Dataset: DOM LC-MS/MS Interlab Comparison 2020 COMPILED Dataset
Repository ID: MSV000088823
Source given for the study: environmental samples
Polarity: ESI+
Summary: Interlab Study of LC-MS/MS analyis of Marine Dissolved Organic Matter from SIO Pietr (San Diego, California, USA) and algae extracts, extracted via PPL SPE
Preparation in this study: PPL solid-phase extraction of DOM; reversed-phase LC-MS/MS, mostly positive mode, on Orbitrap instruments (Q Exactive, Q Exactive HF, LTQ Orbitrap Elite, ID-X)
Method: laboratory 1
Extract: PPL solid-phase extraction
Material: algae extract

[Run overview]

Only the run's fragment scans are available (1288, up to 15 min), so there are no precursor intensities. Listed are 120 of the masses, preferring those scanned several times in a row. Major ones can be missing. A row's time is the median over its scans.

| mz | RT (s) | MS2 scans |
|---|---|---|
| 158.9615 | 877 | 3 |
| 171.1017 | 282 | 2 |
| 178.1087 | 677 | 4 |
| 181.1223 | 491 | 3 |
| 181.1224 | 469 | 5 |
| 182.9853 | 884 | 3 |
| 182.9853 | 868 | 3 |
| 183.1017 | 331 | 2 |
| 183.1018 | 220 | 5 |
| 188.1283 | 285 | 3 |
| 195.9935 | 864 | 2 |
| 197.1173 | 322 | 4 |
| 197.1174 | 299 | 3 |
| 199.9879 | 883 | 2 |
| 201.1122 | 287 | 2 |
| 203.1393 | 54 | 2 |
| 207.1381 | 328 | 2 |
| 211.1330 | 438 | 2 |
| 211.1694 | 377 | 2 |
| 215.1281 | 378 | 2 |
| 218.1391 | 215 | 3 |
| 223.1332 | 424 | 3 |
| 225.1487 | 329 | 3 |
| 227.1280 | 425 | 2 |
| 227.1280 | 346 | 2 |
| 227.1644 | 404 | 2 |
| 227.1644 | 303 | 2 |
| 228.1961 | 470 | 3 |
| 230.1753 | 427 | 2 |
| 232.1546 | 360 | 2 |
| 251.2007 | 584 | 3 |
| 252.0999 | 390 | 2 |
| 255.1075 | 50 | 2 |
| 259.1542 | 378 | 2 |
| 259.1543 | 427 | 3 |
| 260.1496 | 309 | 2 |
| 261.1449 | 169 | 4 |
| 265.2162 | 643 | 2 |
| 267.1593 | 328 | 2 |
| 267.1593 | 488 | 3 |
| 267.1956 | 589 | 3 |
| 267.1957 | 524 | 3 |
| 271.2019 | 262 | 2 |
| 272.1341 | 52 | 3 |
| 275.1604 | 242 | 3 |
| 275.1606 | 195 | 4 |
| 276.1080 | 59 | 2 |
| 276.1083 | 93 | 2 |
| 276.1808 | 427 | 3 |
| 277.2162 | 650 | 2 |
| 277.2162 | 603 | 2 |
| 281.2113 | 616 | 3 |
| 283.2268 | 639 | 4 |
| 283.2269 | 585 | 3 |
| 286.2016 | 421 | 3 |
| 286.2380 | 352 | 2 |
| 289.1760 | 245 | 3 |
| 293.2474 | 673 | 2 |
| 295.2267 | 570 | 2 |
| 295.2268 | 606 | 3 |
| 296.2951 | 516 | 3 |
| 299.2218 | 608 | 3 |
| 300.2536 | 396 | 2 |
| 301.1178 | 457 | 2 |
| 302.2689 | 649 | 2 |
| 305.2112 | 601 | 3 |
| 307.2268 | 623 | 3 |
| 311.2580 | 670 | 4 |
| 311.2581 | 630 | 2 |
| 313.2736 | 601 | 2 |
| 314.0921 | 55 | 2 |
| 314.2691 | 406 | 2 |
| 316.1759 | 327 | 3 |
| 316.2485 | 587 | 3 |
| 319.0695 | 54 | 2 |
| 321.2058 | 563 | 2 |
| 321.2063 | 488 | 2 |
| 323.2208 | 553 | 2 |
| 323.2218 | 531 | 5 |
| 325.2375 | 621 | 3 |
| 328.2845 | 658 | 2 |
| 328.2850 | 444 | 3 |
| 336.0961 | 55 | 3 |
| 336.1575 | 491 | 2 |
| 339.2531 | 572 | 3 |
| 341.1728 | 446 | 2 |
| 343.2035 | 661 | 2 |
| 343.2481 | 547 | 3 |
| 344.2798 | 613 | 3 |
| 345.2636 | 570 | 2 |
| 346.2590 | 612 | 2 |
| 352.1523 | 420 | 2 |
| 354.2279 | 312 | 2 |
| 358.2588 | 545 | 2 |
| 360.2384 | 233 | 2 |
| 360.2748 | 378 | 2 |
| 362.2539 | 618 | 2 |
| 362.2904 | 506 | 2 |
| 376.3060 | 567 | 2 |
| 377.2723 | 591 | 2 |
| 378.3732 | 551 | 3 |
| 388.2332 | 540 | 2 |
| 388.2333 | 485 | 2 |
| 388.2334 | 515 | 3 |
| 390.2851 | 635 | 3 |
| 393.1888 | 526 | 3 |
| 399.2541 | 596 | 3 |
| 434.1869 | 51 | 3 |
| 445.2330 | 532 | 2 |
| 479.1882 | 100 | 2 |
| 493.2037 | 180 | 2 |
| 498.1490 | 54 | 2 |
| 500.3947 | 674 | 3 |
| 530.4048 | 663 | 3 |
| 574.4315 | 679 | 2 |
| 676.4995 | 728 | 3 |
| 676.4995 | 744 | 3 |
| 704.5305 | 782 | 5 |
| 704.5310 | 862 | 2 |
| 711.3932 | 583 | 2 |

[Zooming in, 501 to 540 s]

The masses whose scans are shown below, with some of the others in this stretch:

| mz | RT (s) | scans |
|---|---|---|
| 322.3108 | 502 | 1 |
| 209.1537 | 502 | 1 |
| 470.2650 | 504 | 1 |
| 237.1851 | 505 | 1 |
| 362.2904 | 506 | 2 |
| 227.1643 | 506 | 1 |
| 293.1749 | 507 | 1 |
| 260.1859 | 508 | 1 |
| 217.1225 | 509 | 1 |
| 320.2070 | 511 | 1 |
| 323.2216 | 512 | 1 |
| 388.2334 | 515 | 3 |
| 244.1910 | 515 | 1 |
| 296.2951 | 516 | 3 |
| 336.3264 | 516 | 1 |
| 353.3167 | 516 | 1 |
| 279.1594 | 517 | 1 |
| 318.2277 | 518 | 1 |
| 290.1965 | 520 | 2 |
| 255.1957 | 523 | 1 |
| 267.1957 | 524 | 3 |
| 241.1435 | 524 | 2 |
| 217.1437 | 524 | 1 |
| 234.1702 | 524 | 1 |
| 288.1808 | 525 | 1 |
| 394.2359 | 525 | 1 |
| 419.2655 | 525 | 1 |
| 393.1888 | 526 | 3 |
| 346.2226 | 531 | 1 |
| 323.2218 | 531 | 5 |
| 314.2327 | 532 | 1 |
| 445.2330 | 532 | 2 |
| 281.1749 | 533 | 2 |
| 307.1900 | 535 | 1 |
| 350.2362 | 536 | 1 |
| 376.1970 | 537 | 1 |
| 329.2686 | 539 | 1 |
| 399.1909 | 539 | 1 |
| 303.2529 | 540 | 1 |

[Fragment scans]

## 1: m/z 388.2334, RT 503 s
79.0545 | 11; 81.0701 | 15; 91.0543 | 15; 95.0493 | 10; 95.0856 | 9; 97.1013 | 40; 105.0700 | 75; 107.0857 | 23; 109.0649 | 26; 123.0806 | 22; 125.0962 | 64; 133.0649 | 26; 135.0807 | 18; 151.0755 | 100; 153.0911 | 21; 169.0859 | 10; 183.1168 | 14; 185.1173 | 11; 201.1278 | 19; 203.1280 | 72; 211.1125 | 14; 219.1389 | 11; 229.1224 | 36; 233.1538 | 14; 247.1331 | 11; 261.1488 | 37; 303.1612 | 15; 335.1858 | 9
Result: C19H34NO7+; most likely C19H30O7 as [M+NH4]+. No structure assigned. Confidence 0.82.
Peak formulas, by exact mass: 79.0545 C6H7+; 81.0701 C6H9+; 91.0543 C7H7+; 95.0493 C6H7O+; 95.0856 C7H11+; 97.1013 C7H13+; 105.0700 C8H9+; 107.0857 C8H11+; 109.0649 C7H9O+; 123.0806 C8H11O+; 125.0962 C8H13O+; 133.0649 C9H9O+; 135.0807 C9H11O+; 151.0755 C9H11O2+; 153.0911 C9H13O2+; 169.0859 C9H13O3+; 183.1168 C14H15+; 185.1173 C10H17O3+; 201.1278 C14H17O+; 203.1280 C10H19O4+ (loss of C9H15NO3); 211.1125 C15H15O+; 261.1488 C16H21O3+; 335.1858 C19H27O5+ (loss of 2 H2O + NH3)

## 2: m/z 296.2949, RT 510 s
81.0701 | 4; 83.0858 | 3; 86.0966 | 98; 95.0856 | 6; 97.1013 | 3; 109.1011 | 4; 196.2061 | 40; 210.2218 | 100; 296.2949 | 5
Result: C19H38NO+; most likely C19H37NO as [M+H]+. No structure assigned. Confidence 0.78.
Peak formulas, by exact mass: 81.0701 C6H9+; 86.0966 C5H12N+; 95.0856 C7H11+; 196.2061 C13H26N+ (loss of C6H12O); 210.2218 C14H28N+ (loss of C5H10O); 296.2949 precursor

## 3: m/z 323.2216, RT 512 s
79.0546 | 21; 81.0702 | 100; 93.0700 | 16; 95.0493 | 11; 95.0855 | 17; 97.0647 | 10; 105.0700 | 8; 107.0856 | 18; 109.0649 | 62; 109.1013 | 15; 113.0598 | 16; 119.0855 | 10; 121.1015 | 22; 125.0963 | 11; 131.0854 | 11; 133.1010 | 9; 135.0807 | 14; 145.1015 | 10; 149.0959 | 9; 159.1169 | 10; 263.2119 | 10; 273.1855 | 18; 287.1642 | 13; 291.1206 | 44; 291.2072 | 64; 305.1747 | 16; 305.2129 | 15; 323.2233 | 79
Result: Tentatively the lipid FA 18:4;O2 methyl ester (C19H30O4, [M+H]+). Confidence 0.51.
Peak formulas, by exact mass: 79.0546 C6H7+; 81.0702 C6H9+; 93.0700 C7H9+; 95.0493 C6H7O+; 95.0855 C7H11+; 97.0647 C6H9O+; 105.0700 C8H9+; 107.0856 C8H11+; 109.0649 C7H9O+; 109.1013 C8H13+; 113.0598 C6H9O2+; 119.0855 C9H11+; 125.0963 C8H13O+ (loss of C11H18O3); 131.0854 C10H11+ (loss of C9H20O4); 133.1010 C10H13+ (loss of C9H18O4); 135.0807 C9H11O+ (loss of C10H20O3); 145.1015 C11H13+ (loss of C8H18O4); 149.0959 C10H13O+ (loss of C9H18O3); 159.1169 C12H15+ (loss of C7H16O4); 273.1855 C18H25O2+; 323.2233 precursor

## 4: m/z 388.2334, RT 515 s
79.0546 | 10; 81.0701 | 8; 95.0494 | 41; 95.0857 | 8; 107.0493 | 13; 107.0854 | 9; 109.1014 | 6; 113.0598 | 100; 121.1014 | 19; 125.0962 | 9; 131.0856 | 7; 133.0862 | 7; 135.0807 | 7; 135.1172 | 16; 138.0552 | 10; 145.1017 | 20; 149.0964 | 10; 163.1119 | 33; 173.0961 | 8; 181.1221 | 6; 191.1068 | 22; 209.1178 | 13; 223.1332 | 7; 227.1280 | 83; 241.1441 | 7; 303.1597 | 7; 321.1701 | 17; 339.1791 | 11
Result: C19H34NO7+; most likely C19H30O7 as [M+NH4]+. No structure assigned. Confidence 0.97.
Peak formulas, by exact mass: 79.0546 C6H7+; 81.0701 C6H9+; 95.0494 C6H7O+; 95.0857 C7H11+; 107.0493 C7H7O+; 107.0854 C8H11+; 109.1014 C8H13+; 113.0598 C6H9O2+; 125.0962 C8H13O+; 131.0856 C10H11+; 133.0862 C6H13O3+; 135.0807 C9H11O+; 135.1172 C10H15+; 145.1017 C11H13+; 149.0964 C10H13O+; 163.1119 C11H15O+; 173.0961 C12H13O+; 181.1221 C11H17O2+; 191.1068 C12H15O2+; 209.1178 C12H17O3+ (loss of C7H17NO4); 223.1332 C13H19O3+ (loss of C6H15NO4); 227.1280 C12H19O4+ (loss of C7H15NO3); 241.1441 C13H21O4+ (loss of C6H13NO3); 303.1597 C18H23O4+; 321.1701 C18H25O5+

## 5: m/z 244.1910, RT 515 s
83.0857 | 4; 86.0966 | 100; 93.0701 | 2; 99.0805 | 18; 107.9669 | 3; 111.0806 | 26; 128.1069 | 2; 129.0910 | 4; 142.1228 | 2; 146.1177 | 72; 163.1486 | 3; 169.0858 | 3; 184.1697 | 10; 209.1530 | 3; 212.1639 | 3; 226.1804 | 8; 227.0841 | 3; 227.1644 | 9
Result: C13H26NO3+; most likely C13H25NO3 as [M+H]+. No structure assigned. Confidence 0.98. Class: Carboxylic acids and derivatives.
Peak formulas, by exact mass: 83.0857 C6H11+ (loss of C7H15NO3); 86.0966 C5H12N+ (loss of C8H14O3); 99.0805 C6H11O+ (loss of C7H15NO2); 111.0806 C7H11O+ (loss of C6H15NO2); 129.0910 C7H13O2+ (loss of C6H13NO); 146.1177 C7H16NO2+ (loss of C6H10O); 184.1697 C11H22NO+ (loss of C2H4O2); 226.1804 C13H24NO2+ (loss of H2O); 227.1644 C13H23O3+ (loss of NH3)

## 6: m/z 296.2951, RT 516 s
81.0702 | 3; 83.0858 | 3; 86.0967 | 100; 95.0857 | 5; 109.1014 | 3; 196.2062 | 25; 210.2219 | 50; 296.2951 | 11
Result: C19H38NO+; most likely C19H37NO as [M+H]+. No structure assigned. Confidence 0.78.
Peak formulas, by exact mass: 86.0967 C5H12N+; 95.0857 C7H11+; 196.2062 C13H26N+ (loss of C6H12O); 210.2219 C14H28N+ (loss of C5H10O); 296.2951 precursor

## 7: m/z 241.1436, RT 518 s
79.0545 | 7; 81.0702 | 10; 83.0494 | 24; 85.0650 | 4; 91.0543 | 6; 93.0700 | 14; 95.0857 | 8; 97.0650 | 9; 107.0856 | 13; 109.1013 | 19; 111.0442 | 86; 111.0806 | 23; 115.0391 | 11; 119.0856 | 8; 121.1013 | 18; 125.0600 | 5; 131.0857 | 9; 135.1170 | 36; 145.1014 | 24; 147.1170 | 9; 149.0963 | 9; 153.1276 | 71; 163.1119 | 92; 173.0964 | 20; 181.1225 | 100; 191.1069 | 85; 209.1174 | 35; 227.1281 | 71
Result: C13H21O4+; most likely C13H20O4 as [M+H]+. No structure assigned. Confidence 0.72.
Chance of each structure for C13H20O4 [M+H]+: methyl 7-(3-hydroxy-5-oxocyclopenten-1-yl)heptanoate, COC(=O)CCCCCCC1=CC(O)CC1=O, p=0.09; methyl 7-(2,5-dioxocyclopentyl)heptanoate, COC(=O)CCCCCCC1C(=O)CCC1=O, p=0.09; methyl 7-(2-methyl-5-oxo-2H-furan-4-yl)heptanoate, COC(=O)CCCCCCC1=CC(C)OC1=O, p=0.04; methyl 7-(4-hydroxy-5-oxocyclopenten-1-yl)heptanoate, COC(=O)CCCCCCC1=CCC(O)C1=O, p=0.04; something else, p=0.74
Peak formulas, by exact mass: 79.0545 C6H7+ (loss of C7H14O4); 81.0702 C6H9+ (loss of C7H12O4); 83.0494 C5H7O+ (loss of C8H14O3); 91.0543 C7H7+ (loss of C6H14O4); 93.0700 C7H9+ (loss of C6H12O4); 95.0857 C7H11+ (loss of C6H10O4); 97.0650 C6H9O+ (loss of C7H12O3); 107.0856 C8H11+ (loss of C5H10O4); 109.1013 C8H13+ (loss of C5H8O4); 111.0442 C6H7O2+ (loss of C7H14O2); 111.0806 C7H11O+ (loss of C6H10O3); 115.0391 C5H7O3+ (loss of C8H14O); 119.0856 C9H11+ (loss of C4H10O4); 125.0600 C7H9O2+ (loss of C6H12O2); 131.0857 C10H11+; 135.1170 C10H15+ (loss of C3H6O4); 145.1014 C11H13+; 147.1170 C11H15+ (loss of C2H6O4); 149.0963 C10H13O+ (loss of C3H8O3); 153.1276 C10H17O+ (loss of C3H4O3); 163.1119 C11H15O+ (loss of C2H6O3); 173.0964 C12H13O+; 181.1225 C11H17O2+ (loss of C2H4O2); 191.1069 C12H15O2+; 209.1174 C12H17O3+ (loss of CH4O); 227.1281 C12H19O4+ (loss of CH2)

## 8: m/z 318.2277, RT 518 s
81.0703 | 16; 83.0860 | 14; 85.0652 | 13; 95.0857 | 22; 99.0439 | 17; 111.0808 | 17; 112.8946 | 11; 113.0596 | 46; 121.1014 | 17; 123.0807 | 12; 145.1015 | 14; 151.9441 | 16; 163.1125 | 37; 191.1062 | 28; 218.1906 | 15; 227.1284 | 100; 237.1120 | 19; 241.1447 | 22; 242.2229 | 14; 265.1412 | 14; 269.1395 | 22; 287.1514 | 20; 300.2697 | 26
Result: Composition C16H32NO5+; not identified further. This scan alone may not settle the call.

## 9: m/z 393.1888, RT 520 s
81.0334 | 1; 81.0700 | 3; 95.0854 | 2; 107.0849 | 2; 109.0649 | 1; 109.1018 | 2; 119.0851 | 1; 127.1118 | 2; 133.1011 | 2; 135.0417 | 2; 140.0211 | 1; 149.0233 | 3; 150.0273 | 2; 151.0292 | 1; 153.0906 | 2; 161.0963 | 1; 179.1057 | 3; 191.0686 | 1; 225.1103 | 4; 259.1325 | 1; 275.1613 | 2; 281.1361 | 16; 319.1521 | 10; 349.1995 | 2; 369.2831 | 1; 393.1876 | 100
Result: C19H30NaO7+; most likely C19H30O7 as [M+Na]+. No structure assigned. Confidence 0.97.
Peak formulas, by exact mass: 81.0334 C5H5O+; 81.0700 C6H9+; 95.0854 C7H11+; 107.0849 C8H11+; 109.0649 C7H9O+; 109.1018 C8H13+; 119.0851 C9H11+; 127.1118 C8H15O+; 133.1011 C10H13+; 135.0417 C6H8NaO2+; 149.0233 C8H5O3+; 153.0906 C9H13O2+; 161.0963 C11H13O+; 191.0686 C9H12NaO3+; 225.1103 C10H18NaO4+ (loss of C9H12O3); 259.1325 C16H19O3+; 275.1613 C15H24NaO3+ (loss of C4H6O4); 281.1361 C13H22NaO5+ (loss of C6H8O2); 319.1521 C16H24NaO5+ (loss of C3H6O2); 349.1995 C18H30NaO5+ (loss of CO2); 393.1876 precursor

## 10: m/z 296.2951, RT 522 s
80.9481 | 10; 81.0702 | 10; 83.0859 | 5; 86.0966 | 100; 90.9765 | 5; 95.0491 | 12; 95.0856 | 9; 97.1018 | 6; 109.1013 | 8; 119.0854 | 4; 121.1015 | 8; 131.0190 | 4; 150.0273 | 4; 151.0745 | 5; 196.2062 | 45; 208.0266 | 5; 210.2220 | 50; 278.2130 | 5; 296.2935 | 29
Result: C19H38NO+; most likely C19H37NO as [M+H]+. No structure assigned. Confidence 0.76.
Peak formulas, by exact mass: 81.0702 C6H9+; 83.0859 C6H11+; 86.0966 C5H12N+; 95.0491 C6H7O+; 95.0856 C7H11+; 97.1018 C7H13+ (loss of C12H25NO); 109.1013 C8H13+ (loss of C11H25NO); 196.2062 C13H26N+ (loss of C6H12O); 210.2220 C14H28N+ (loss of C5H10O); 296.2935 precursor

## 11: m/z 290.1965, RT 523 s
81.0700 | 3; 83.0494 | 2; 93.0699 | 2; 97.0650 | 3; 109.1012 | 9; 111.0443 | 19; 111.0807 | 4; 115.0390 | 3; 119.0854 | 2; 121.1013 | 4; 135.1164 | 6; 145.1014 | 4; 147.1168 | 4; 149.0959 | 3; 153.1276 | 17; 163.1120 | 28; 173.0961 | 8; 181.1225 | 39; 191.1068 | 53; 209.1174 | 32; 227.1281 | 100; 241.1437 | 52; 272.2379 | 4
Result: Level 3: related to the [M+NH4]+ ion of 4-Oxododecanedioic acid, O=C(O)CCCCCCCC(=O)CCC(=O)O, with +C2H4 (+28.0313 Da). So [M+NH4]+ of C14H24O5. Treat the relationship as a lead only.
Peak formulas, by exact mass: 83.0494 C5H7O+; 93.0699 C7H9+; 97.0650 C6H9O+ (loss of C8H19NO4); 109.1012 C8H13+ (loss of C6H15NO5); 111.0443 C6H7O2+; 111.0807 C7H11O+ (loss of C7H17NO4); 119.0854 C9H11+; 135.1164 C10H15+; 145.1014 C11H13+; 147.1168 C11H15+; 149.0959 C10H13O+; 153.1276 C10H17O+ (loss of C4H11NO4); 163.1120 C11H15O+; 173.0961 C12H13O+; 181.1225 C11H17O2+; 191.1068 C12H15O2+; 209.1174 C12H17O3+; 227.1281 C12H19O4+

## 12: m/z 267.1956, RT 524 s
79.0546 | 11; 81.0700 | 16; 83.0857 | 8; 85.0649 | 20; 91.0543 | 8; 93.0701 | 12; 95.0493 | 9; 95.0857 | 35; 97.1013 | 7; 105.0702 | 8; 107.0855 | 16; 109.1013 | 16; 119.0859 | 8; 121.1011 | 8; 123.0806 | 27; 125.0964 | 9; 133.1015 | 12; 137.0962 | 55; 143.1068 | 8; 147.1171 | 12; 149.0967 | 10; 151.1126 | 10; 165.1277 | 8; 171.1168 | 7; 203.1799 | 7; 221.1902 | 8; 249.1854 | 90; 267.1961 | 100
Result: C16H27O3+; most likely C16H26O3 as [M+H]+. No structure assigned. Confidence 0.82.
Chance of each structure for C16H26O3 [M+H]+: 9-(5-propylfuran-2-yl)nonanoic acid, CCCc1ccc(CCCCCCCCC(=O)O)o1, p=0.16; 5-Butyl-2-furanoctanoic acid, CCCCc1ccc(CCCCCCCC(=O)O)o1, p=0.13; something else, p=0.71
Peak formulas, by exact mass: 79.0546 C6H7+ (loss of C10H20O3); 81.0700 C6H9+ (loss of C10H18O3); 83.0857 C6H11+ (loss of C10H16O3); 85.0649 C5H9O+ (loss of C11H18O2); 91.0543 C7H7+ (loss of C9H20O3); 93.0701 C7H9+ (loss of C9H18O3); 95.0493 C6H7O+ (loss of C10H20O2); 95.0857 C7H11+ (loss of C9H16O3); 97.1013 C7H13+ (loss of C9H14O3); 105.0702 C8H9+ (loss of C8H18O3); 107.0855 C8H11+ (loss of C8H16O3); 109.1013 C8H13+ (loss of C8H14O3); 119.0859 C9H11+ (loss of C7H16O3); 123.0806 C8H11O+ (loss of C8H16O2); 125.0964 C8H13O+ (loss of C8H14O2); 133.1015 C10H13+ (loss of C6H14O3); 137.0962 C9H13O+ (loss of C7H14O2); 143.1068 C8H15O2+ (loss of C8H12O); 147.1171 C11H15+ (loss of C5H12O3); 149.0967 C10H13O+ (loss of C6H14O2); 151.1126 C10H15O+ (loss of C6H12O2); 165.1277 C11H17O+ (loss of C5H10O2); 171.1168 C13H15+; 203.1799 C15H23+ (loss of CH2O2 + H2O); 221.1902 C15H25O+ (loss of CH2O2); 249.1854 C16H25O2+ (loss of H2O); 267.1961 precursor

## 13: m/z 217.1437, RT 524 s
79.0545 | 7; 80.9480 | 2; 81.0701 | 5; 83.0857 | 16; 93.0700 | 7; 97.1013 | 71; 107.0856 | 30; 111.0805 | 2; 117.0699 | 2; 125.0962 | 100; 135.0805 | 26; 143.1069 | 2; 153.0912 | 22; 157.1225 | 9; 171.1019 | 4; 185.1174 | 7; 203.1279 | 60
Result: Likely Dimethyl azelate, COC(=O)CCCCCCCC(=O)OC (C11H20O4, [M+H]+). Confidence 0.71. Class: Fatty Acyls.
Chance of each structure for C11H20O4 [M+H]+: Dimethyl azelate, COC(=O)CCCCCCCC(=O)OC, p=0.71; 10-Methoxy-10-oxodecanoic acid, COC(=O)CCCCCCCCC(=O)O, p=0.04; something else, p=0.25
Peak formulas, by exact mass: 79.0545 C6H7+; 81.0701 C6H9+ (loss of C5H12O4); 83.0857 C6H11+ (loss of C5H10O4); 93.0700 C7H9+; 97.1013 C7H13+ (loss of C4H8O4); 107.0856 C8H11+; 125.0962 C8H13O+ (loss of C3H8O3); 135.0805 C9H11O+; 153.0912 C9H13O2+; 157.1225 C9H17O2+ (piece *CCCCCCCC(=O)OC); 171.1019 C9H15O3+ (loss of C2H6O); 185.1174 C10H17O3+ (loss of CH4O); 203.1279 C10H19O4+ (loss of CH2)

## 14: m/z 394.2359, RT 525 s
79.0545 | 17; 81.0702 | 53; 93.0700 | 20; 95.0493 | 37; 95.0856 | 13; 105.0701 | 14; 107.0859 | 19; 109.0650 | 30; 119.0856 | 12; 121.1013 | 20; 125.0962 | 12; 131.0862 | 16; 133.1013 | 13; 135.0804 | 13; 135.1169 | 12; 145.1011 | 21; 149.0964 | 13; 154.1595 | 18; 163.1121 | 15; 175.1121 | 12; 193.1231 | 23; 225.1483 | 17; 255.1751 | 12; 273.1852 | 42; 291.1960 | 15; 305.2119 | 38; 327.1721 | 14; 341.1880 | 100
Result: Ion formula probably C19H37ClNO5+. Confidence 0.82.
Peak formulas, by exact mass: 79.0545 C6H7+; 81.0702 C6H9+; 93.0700 C7H9+; 95.0493 C6H7O+; 95.0856 C7H11+; 105.0701 C8H9+; 107.0859 C8H11+; 109.0650 C7H9O+; 119.0856 C9H11+; 125.0962 C8H13O+; 131.0862 C10H11+; 133.1013 C10H13+; 135.0804 C9H11O+; 135.1169 C10H15+; 145.1011 C11H13+; 149.0964 C10H13O+; 154.1595 C10H20N+; 163.1121 C11H15O+; 175.1121 C12H15O+; 193.1231 C12H17O2+; 327.1721 C18H28ClO3+; 341.1880 C19H30ClO3+ (loss of 2 H2O + NH3)

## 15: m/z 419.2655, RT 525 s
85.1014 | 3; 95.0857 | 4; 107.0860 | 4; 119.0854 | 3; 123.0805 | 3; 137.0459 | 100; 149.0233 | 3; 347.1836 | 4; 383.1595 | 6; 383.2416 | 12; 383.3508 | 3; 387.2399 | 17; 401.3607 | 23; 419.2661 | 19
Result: C22H35N4O4+; most likely C22H34N4O4 as [M+H]+. No structure assigned. Confidence 0.82.
Peak formulas, by exact mass: 137.0459 C5H5N4O+; 387.2399 C21H31N4O3+ (loss of CH4O); 419.2661 precursor

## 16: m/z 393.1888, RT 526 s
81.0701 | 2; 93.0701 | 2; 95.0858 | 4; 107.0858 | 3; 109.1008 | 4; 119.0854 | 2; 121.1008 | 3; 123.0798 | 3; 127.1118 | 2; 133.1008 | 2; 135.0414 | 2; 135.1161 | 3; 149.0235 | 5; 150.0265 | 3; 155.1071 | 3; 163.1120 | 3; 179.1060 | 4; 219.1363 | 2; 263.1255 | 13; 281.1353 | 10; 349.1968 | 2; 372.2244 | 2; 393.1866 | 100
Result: C19H30NaO7+; most likely C19H30O7 as [M+Na]+. No structure assigned. Another ion of the same compound would help confirm this. Confidence 0.78.
Peak formulas, by exact mass: 81.0701 C6H9+; 93.0701 C7H9+; 95.0858 C7H11+; 107.0858 C8H11+; 109.1008 C8H13+; 119.0854 C9H11+; 123.0798 C8H11O+; 127.1118 C8H15O+; 133.1008 C10H13+; 135.0414 C6H8NaO2+; 135.1161 C10H15+; 149.0235 C8H5O3+; 155.1071 C9H15O2+; 163.1120 C11H15O+; 179.1060 C11H15O2+; 219.1363 C12H20NaO2+ (loss of C7H10O5); 263.1255 C13H20NaO4+ (loss of C6H10O3); 281.1353 C13H22NaO5+ (loss of C6H8O2); 393.1866 precursor

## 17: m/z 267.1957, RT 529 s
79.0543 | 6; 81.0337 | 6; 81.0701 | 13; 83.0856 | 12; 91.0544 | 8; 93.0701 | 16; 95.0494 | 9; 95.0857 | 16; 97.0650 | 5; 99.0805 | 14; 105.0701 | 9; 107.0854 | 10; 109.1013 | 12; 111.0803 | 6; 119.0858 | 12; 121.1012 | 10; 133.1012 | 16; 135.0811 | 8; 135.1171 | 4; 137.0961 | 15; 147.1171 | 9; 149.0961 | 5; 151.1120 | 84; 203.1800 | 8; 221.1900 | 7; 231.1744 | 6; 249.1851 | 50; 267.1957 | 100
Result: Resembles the [M+H]+ spectrum of FA 18:3;O (m/z 295.2268); the precursor differs by -C2H4. Likely C16H26O3, observed as [M+H]+. The formula is firmer than the structure.
Peak formulas, by exact mass: 79.0543 C6H7+ (loss of C10H20O3); 81.0337 C5H5O+ (loss of C11H22O2); 81.0701 C6H9+ (loss of C10H18O3); 83.0856 C6H11+ (loss of C10H16O3); 91.0544 C7H7+ (loss of C9H20O3); 93.0701 C7H9+ (loss of C9H18O3); 95.0494 C6H7O+ (loss of C10H20O2); 95.0857 C7H11+ (loss of C9H16O3); 97.0650 C6H9O+ (loss of C10H18O2); 99.0805 C6H11O+ (loss of C10H16O2); 105.0701 C8H9+ (loss of C8H18O3); 107.0854 C8H11+ (loss of C8H16O3); 109.1013 C8H13+ (loss of C8H14O3); 111.0803 C7H11O+ (loss of C9H16O2); 119.0858 C9H11+ (loss of C7H16O3); 133.1012 C10H13+ (loss of C6H14O3); 135.0811 C9H11O+ (loss of C7H16O2); 135.1171 C10H15+ (loss of C6H12O3); 137.0961 C9H13O+ (loss of C7H14O2); 147.1171 C11H15+ (loss of C5H12O3); 151.1120 C10H15O+ (loss of C6H12O2); 221.1900 C15H25O+ (loss of CH2O2); 231.1744 C16H23O+ (loss of 2 H2O); 249.1851 C16H25O2+ (loss of H2O); 267.1957 precursor

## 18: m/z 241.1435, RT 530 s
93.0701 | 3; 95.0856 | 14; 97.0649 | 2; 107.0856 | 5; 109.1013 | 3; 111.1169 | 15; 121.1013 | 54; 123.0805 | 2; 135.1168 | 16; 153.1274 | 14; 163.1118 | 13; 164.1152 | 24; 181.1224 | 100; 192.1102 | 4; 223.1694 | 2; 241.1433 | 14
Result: C13H21O4+; most likely C13H20O4 as [M+H]+. No structure assigned. Confidence 0.94.
Peak formulas, by exact mass: 95.0856 C7H11+ (loss of C6H10O4); 107.0856 C8H11+ (loss of C5H10O4); 111.1169 C8H15+ (loss of C5H6O4); 135.1168 C10H15+ (loss of C3H6O4); 153.1274 C10H17O+ (loss of C3H4O3); 163.1118 C11H15O+ (loss of C2H6O3); 181.1224 C11H17O2+ (loss of C2H4O2); 241.1433 precursor

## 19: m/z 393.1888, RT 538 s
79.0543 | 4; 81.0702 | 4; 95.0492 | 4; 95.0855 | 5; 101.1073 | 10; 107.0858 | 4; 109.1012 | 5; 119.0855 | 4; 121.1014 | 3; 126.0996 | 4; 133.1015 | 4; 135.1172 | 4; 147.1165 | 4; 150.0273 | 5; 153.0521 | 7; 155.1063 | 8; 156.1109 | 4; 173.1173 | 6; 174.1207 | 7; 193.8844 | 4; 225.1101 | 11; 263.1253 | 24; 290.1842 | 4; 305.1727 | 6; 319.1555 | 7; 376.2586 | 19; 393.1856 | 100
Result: Fragments with one fitting formula: 173.1173 C9H17O3+, 147.1165 C11H15+, 135.1172 C10H15+, 133.1015 C10H13+, 119.0855 C9H11+, 109.1012 C8H13+, 107.0858 C8H11+, 101.1073 C5H13N2+, 95.0855 C7H11+, 95.0492 C6H7O+, 81.0702 C6H9+, 79.0543 C6H7+.

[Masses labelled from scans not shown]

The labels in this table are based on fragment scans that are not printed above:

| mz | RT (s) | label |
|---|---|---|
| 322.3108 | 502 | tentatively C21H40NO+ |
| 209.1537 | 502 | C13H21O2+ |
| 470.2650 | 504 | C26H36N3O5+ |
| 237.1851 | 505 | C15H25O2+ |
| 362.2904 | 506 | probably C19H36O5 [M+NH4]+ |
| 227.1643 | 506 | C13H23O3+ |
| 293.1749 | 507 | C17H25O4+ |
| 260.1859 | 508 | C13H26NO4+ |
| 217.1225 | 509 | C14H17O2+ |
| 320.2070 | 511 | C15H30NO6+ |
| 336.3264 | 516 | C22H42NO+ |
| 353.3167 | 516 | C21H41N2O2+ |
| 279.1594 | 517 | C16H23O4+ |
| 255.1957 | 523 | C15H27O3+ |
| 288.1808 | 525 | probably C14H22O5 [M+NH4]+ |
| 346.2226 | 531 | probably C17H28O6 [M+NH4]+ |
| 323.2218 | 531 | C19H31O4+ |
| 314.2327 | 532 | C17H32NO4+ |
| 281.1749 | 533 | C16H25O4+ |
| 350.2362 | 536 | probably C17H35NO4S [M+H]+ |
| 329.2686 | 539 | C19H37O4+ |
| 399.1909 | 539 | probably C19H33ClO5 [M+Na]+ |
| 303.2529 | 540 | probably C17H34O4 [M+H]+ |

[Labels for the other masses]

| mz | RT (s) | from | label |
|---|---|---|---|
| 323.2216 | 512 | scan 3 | tentatively FA 18:4;O2 methyl ester, C19H30O4 [M+H]+ |
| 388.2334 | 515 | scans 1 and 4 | probably C19H30O7 [M+NH4]+ |
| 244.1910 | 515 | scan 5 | probably C13H25NO3 [M+H]+ |
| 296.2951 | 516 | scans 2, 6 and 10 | probably C19H37NO [M+H]+ |
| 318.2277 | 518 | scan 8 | probably C16H32NO5+ |
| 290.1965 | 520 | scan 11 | probably C14H24O5 [M+NH4]+ |
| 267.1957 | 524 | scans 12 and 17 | probably C16H26O3 [M+H]+ |
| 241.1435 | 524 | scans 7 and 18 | probably C13H20O4 [M+H]+ |
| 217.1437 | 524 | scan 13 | likely Dimethyl azelate, C11H20O4 [M+H]+ |
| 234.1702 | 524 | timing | probably [M+NH4]+ of the molecule that gives 217.1437 (likely Dimethyl azelate) |
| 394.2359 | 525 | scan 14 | tentatively C19H37ClNO5+ |
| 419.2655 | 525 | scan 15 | probably C22H34N4O4 [M+H]+ |
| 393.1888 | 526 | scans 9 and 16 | probably C19H30O7 [M+Na]+ |
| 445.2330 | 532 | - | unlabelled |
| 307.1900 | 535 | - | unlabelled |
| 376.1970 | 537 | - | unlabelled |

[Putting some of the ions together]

- At 524 s, 2 masses probably come from one molecule, likely Dimethyl azelate (C11H20O4): 217.1437 [M+H]+ and 234.1702 [M+NH4]+.